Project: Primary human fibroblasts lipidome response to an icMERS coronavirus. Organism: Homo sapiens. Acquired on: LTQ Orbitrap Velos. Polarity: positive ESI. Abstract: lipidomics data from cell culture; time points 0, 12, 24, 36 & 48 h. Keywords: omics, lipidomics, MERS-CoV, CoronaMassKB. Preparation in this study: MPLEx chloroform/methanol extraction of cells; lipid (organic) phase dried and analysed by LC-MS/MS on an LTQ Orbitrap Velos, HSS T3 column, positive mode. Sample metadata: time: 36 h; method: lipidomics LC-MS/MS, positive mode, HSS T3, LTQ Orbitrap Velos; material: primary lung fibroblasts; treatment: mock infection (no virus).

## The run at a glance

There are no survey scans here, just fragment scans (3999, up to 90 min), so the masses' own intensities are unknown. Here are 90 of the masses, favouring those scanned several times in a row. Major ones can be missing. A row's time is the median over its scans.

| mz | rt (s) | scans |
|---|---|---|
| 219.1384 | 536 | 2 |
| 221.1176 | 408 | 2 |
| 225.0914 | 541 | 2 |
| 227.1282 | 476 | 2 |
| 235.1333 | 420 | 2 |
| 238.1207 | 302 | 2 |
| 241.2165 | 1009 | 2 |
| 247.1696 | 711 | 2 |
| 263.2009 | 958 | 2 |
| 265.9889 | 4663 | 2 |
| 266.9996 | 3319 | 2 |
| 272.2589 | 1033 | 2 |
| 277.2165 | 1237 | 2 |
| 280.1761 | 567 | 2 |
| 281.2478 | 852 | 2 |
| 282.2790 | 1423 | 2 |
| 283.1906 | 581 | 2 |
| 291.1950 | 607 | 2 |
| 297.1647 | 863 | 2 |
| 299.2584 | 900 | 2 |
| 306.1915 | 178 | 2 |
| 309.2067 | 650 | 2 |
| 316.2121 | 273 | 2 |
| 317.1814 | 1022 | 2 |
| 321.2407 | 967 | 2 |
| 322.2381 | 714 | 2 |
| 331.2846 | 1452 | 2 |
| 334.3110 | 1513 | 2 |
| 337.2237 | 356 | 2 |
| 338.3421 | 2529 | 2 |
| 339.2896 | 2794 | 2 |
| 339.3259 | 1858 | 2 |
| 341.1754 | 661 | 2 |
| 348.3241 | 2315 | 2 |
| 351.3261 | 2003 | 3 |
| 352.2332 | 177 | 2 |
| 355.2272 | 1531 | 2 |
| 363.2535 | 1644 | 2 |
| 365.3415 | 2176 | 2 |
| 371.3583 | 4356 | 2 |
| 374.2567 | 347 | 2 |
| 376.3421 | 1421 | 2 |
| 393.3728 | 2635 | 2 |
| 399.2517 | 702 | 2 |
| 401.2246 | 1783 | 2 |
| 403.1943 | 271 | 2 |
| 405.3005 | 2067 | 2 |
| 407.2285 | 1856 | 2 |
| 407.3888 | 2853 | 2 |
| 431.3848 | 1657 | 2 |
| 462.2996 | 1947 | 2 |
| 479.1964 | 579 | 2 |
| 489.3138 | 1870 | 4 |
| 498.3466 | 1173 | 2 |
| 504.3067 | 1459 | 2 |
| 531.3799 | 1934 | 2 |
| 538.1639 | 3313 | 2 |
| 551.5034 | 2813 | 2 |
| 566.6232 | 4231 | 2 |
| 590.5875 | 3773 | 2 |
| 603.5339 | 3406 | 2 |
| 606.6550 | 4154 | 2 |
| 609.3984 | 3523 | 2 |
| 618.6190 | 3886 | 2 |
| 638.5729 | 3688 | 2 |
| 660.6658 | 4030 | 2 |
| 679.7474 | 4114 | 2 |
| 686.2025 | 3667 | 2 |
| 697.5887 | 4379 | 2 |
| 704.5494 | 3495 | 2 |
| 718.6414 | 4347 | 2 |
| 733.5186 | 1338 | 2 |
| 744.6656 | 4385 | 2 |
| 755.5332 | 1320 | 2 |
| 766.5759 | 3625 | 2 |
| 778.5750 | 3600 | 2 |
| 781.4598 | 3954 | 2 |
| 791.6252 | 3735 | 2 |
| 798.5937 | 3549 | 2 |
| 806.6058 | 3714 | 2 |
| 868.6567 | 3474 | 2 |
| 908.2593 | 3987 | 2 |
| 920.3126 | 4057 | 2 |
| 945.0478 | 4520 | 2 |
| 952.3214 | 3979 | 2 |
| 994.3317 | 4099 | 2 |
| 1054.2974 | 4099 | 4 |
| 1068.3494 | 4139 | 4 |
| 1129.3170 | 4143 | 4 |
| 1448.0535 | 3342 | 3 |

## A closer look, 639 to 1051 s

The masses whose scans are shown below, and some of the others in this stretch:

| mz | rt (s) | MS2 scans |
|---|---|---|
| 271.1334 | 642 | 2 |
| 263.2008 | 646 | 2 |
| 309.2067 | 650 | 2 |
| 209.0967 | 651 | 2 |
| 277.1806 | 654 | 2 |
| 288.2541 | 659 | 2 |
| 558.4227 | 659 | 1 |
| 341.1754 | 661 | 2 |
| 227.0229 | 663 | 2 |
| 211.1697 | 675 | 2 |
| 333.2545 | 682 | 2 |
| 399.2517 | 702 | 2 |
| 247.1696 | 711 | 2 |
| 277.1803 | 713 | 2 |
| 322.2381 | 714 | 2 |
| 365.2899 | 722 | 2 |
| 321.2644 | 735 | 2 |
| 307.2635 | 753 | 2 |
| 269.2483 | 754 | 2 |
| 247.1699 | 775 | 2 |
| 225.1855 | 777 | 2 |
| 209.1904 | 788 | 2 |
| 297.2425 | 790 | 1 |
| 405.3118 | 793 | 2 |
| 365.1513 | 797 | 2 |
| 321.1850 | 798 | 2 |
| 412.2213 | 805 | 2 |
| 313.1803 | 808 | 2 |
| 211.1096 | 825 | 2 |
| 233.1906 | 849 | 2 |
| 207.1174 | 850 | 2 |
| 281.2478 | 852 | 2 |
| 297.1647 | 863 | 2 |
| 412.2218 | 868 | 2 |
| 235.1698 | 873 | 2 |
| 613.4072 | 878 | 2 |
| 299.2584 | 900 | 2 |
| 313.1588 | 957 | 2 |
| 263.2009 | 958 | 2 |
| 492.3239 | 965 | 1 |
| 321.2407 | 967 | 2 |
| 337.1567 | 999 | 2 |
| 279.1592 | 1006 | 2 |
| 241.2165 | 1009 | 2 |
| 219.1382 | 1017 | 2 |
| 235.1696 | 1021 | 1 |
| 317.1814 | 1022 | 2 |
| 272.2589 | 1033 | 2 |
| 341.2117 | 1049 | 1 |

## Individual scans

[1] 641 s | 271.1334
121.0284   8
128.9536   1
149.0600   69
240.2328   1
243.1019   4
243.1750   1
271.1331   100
Likely bis(4-ethoxyphenyl)methanone, CCOc1ccc(C(=O)c2ccc(OCC)cc2)cc1 (C17H18O3, [M+H]+). Class: Benzene and substituted derivatives.
Assigned peaks:
m/z 121.0284 C7H5O2+
m/z 149.0600 C9H9O2+
m/z 243.1019 C15H15O3+ (C2H4 lost)
m/z 271.1331 precursor
Ranked candidates for C17H18O3 [M+H]+:
0.75 bis(4-ethoxyphenyl)methanone, CCOc1ccc(C(=O)c2ccc(OCC)cc2)cc1
0.03 bis(3-ethyl-4-hydroxyphenyl)methanone, CCc1cc(C(=O)c2ccc(O)c(CC)c2)ccc1O
0.22 other

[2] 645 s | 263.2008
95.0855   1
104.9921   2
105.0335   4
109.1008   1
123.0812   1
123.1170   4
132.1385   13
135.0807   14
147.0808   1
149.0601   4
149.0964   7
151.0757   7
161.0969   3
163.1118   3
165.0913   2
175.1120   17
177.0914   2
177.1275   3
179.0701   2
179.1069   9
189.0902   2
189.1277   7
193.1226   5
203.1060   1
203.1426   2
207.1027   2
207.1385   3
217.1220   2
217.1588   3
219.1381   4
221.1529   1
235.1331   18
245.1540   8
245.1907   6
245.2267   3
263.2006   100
Best ion formula, uncertain: C17H27O2+.
Assigned peaks:
m/z 95.0855 C7H11+
m/z 105.0335 C7H5O+
m/z 109.1008 C8H13+
m/z 123.0812 C8H11O+
m/z 123.1170 C9H15+
m/z 135.0807 C9H11O+
m/z 147.0808 C10H11O+
m/z 149.0601 C9H9O2+
m/z 149.0964 C10H13O+
m/z 151.0757 C9H11O2+
m/z 161.0969 C11H13O+
m/z 163.1118 C11H15O+
m/z 165.0913 C10H13O2+ (C7H14 lost)
m/z 175.1120 C12H15O+ (C5H12O lost)
m/z 177.0914 C11H13O2+ (C6H14 lost)
m/z 177.1275 C12H17O+ (C5H10O lost)
m/z 179.1069 C11H15O2+ (C6H12 lost)
m/z 189.1277 C13H17O+ (C4H10O lost)
m/z 193.1226 C12H17O2+ (C5H10 lost)
m/z 203.1426 C14H19O+ (C3H8O lost)
m/z 207.1385 C13H19O2+ (C4H8 lost)
m/z 217.1588 C15H21O+ (C2H6O lost)
m/z 219.1381 C14H19O2+ (C3H8 lost)
m/z 221.1529 C14H21O2+ (C3H6 lost)
m/z 245.1907 C17H25O+ (H2O lost)
m/z 263.2006 precursor

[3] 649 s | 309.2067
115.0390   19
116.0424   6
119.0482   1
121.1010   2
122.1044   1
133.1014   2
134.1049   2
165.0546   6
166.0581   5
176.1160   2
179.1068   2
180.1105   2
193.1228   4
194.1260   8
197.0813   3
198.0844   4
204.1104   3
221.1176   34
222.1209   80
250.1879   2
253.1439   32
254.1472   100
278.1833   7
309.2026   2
Composition C18H29O4+; not identified further. This scan alone may not settle the call. Some main peaks are unassigned, so the spectrum may be mixed.

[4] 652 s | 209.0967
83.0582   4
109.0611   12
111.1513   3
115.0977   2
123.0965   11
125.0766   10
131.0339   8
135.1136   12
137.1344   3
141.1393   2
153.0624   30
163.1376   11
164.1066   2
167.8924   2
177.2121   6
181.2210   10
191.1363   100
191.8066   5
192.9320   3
Composition C15H13O+; not identified further. This scan alone may not settle the call. Some main peaks are unassigned, so the spectrum may be mixed.

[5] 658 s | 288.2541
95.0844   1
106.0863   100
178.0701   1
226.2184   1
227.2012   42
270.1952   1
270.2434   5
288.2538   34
[M+H]+ of C16H33NO3; a weak lead is Lauryl diethanolamide, CCCCCCCCCCCC(=O)N(CCO)CCO or something close to it. Class: Fatty Acyls.
Assigned peaks:
m/z 106.0863 C4H12NO2+
m/z 227.2012 C14H27O2+ (C2H7NO lost)
m/z 270.2434 C16H32NO2+ (H2O lost)
m/z 288.2538 precursor

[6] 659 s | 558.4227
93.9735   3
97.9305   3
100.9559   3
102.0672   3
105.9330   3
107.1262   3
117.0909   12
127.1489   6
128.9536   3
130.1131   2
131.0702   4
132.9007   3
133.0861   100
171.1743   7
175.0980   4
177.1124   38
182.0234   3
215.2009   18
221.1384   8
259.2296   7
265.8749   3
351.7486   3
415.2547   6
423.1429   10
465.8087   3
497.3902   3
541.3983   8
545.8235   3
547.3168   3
Tentatively CCCCCCCCCOCCOCCOCCOCCOCCOCCOCCOCCOCCO (C27H56O10, [M+NH4]+).
Assigned peaks:
m/z 117.0909 C6H13O2+
m/z 127.1489 C9H19+
m/z 131.0702 C6H11O3+
m/z 133.0861 C6H13O3+
m/z 171.1743 C11H23O+
m/z 177.1124 C8H17O4+
m/z 215.2009 C13H27O2+
m/z 221.1384 C10H21O5+
m/z 415.2547 C18H39O10+
Ranked candidates for C27H56O10 [M+NH4]+:
0.60 CCCCCCCCCOCCOCCOCCOCCOCCOCCOCCOCCOCCO
0.40 other

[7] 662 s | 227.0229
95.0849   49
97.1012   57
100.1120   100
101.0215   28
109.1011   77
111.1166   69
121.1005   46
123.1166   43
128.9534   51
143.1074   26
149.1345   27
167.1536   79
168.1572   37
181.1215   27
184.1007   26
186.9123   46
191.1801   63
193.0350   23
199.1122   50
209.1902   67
Precursor loses H2S to 193.0350. No formula scored well. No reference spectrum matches.

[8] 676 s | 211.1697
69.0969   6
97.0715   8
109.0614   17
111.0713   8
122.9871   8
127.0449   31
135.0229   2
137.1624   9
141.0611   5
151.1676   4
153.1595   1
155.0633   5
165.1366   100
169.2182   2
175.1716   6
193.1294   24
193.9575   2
Composition C13H23O2+; not identified further. This scan alone may not settle the call. Some main peaks are unassigned, so the spectrum may be mixed.

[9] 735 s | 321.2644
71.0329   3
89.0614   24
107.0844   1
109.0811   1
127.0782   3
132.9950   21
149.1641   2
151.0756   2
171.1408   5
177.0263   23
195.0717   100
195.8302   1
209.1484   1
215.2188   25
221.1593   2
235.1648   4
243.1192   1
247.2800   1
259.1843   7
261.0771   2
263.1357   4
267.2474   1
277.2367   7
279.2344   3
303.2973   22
Composition C17H37O5+; not identified further. This scan alone may not settle the call. Some main peaks are unassigned, so the spectrum may be mixed.

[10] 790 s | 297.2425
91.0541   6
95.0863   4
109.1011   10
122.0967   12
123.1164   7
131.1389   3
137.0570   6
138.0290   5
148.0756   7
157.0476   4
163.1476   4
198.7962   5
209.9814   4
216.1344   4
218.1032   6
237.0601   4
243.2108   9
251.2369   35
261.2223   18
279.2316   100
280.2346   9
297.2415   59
Ion C18H33O3+, likely [M+H]+ of C18H32O3; structure open.
Assigned peaks:
m/z 91.0541 C7H7+
m/z 109.1011 C8H13+
m/z 123.1164 C9H15+
m/z 163.1476 C12H19+
m/z 243.2108 C18H27+ (3 H2O lost)
m/z 251.2369 C17H31O+ (CH2O2 lost)
m/z 261.2223 C18H29O+ (2 H2O lost)
m/z 279.2316 C18H31O2+ (H2O lost)
m/z 297.2415 precursor

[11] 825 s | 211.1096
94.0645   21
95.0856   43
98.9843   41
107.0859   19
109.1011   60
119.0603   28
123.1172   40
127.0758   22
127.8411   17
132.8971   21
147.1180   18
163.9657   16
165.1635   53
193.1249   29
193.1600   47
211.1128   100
Best ion formula, uncertain: C8H20O4P+. This scan alone may not settle the call.

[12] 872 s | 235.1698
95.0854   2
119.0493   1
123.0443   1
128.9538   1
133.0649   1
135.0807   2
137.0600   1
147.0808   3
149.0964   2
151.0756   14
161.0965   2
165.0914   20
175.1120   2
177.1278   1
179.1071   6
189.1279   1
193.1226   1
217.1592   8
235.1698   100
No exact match. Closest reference: Cashmeran, CC1C(C)(C)C2=C(C(=O)CCC2)C1(C)C ([M+H]+ 207.1743), shifted by +27.9949 (+CO). Formula C15H22O2, [M+H]+. The link is tentative.
Assigned peaks:
m/z 95.0854 C7H11+
m/z 119.0493 C8H7O+
m/z 123.0443 C7H7O2+
m/z 133.0649 C9H9O+
m/z 135.0807 C9H11O+
m/z 137.0600 C8H9O2+ (C7H14 lost)
m/z 147.0808 C10H11O+ (C5H12O lost)
m/z 149.0964 C10H13O+ (C5H10O lost)
m/z 151.0756 C9H11O2+ (C6H12 lost)
m/z 161.0965 C11H13O+ (C4H10O lost)
m/z 165.0914 C10H13O2+ (C5H10 lost)
m/z 175.1120 C12H15O+ (C3H8O lost)
m/z 177.1278 C12H17O+ (C3H6O lost)
m/z 179.1071 C11H15O2+ (C4H8 lost)
m/z 189.1279 C13H17O+ (C2H6O lost)
m/z 193.1226 C12H17O2+ (C3H6 lost)
m/z 217.1592 C15H21O+ (H2O lost)
m/z 235.1698 precursor

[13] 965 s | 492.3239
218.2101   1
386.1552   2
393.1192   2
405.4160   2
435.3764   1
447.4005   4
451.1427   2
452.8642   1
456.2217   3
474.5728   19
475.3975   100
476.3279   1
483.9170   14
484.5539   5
Best ion formula, uncertain: C28H47NO4P+. This ion alone may not settle the call. Some main peaks are unassigned, so the spectrum may be mixed.

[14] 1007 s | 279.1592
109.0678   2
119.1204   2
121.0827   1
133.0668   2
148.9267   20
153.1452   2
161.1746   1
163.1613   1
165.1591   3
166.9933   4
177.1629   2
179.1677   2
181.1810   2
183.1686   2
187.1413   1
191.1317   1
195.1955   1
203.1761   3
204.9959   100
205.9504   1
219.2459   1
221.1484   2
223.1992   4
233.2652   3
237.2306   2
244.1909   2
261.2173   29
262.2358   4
Composition C16H23O4+; not identified further. This scan alone may not settle the call. Some main peaks are unassigned, so the spectrum may be mixed.

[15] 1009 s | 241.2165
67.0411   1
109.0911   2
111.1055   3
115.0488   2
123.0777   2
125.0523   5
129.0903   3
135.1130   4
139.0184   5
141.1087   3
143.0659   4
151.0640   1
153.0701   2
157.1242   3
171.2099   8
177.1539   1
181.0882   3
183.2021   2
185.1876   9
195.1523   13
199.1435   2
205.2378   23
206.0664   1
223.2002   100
Best ion formula, uncertain: C15H29O2+. Some main peaks are unassigned, so the spectrum may be mixed.

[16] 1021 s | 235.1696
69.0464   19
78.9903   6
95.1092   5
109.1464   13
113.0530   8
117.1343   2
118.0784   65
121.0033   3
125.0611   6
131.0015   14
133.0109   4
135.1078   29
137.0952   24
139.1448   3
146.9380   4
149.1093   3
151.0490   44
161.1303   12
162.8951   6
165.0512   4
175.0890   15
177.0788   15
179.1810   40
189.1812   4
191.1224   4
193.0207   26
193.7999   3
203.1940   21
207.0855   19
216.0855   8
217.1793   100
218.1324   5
Best ion formula, uncertain: C15H23O2+. Some main peaks are unassigned, so the spectrum may be mixed.

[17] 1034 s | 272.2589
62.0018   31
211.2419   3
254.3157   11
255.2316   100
Composition C16H34NO2+; not identified further.
Assigned peaks:
m/z 255.2316 C16H31O2+ (NH3 lost)

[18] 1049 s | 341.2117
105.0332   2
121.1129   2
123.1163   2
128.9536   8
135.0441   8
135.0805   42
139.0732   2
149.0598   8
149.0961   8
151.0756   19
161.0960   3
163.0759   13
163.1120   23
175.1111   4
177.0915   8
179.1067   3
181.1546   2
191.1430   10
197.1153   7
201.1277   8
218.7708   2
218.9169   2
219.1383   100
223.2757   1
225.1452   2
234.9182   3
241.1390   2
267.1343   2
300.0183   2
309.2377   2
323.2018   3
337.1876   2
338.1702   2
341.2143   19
Composition C22H29O3+; not identified further.
Assigned peaks:
m/z 135.0441 C8H7O2+
m/z 135.0805 C9H11O+
m/z 149.0598 C9H9O2+
m/z 149.0961 C10H13O+
m/z 151.0756 C9H11O2+
m/z 163.0759 C10H11O2+
m/z 163.1120 C11H15O+
m/z 175.1111 C12H15O+
m/z 177.0915 C11H13O2+
m/z 191.1430 C13H19O+
m/z 201.1277 C14H17O+
m/z 219.1383 C14H19O2+
m/z 341.2143 precursor

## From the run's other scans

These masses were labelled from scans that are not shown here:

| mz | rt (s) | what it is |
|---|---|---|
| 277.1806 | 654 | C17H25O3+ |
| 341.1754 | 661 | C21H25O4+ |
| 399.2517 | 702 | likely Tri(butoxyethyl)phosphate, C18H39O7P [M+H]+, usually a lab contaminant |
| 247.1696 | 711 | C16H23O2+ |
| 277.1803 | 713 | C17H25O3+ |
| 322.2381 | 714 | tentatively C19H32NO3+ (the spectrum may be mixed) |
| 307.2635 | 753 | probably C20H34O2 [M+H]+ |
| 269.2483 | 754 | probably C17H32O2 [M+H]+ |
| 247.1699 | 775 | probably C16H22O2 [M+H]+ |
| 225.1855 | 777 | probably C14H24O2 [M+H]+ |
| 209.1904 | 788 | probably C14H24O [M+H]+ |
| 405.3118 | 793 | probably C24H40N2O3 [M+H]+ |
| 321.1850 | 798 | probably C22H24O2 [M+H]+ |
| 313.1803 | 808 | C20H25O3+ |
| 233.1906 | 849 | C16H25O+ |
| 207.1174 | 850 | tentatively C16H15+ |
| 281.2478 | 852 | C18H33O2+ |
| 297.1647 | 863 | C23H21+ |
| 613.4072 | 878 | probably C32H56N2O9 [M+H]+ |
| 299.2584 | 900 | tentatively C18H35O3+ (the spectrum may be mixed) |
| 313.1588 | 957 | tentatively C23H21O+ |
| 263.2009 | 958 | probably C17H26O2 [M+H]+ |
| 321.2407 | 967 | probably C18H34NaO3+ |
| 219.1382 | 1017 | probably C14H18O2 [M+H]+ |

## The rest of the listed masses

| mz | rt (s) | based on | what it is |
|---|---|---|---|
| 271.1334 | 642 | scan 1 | likely bis(4-ethoxyphenyl)methanone, C17H18O3 [M+H]+ |
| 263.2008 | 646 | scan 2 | tentatively C17H27O2+ |
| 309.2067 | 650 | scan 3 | probably C18H29O4+ (the spectrum may be mixed) |
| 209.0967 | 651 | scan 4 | probably C15H13O+ (the spectrum may be mixed) |
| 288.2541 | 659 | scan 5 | tentatively Lauryl diethanolamide or an isomer, C16H33NO3 [M+H]+, usually a lab contaminant |
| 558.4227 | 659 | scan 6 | tentatively CCCCCCCCCOCCOCCOCCOCCOCCOCCOCCOCCOCCO, C27H56O10 [M+NH4]+, usually a lab contaminant |
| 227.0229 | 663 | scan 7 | unassigned |
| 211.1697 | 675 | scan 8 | probably C13H23O2+ (the spectrum may be mixed) |
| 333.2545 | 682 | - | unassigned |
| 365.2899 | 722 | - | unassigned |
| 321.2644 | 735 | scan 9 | probably C17H37O5+ (the spectrum may be mixed) |
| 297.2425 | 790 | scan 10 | probably C18H32O3 [M+H]+ |
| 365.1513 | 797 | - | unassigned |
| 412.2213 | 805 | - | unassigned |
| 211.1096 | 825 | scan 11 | tentatively C8H20O4P+ |
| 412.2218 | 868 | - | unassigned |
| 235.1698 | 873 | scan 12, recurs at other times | probably C15H22O2 [M+H]+ (perhaps background, or a peak's tail) |
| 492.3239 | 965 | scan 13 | tentatively C28H47NO4P+ (the spectrum may be mixed) |
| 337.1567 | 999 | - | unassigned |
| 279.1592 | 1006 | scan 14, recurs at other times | probably C16H23O4+ (the spectrum may be mixed) (perhaps background, or a peak's tail) |
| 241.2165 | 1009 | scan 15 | tentatively C15H29O2+ (the spectrum may be mixed) |
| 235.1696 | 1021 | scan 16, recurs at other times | tentatively C15H23O2+ (the spectrum may be mixed) (perhaps background, or a peak's tail) |
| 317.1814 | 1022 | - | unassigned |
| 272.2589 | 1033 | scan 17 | C16H34NO2+ |
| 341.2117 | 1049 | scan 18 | C22H29O3+ |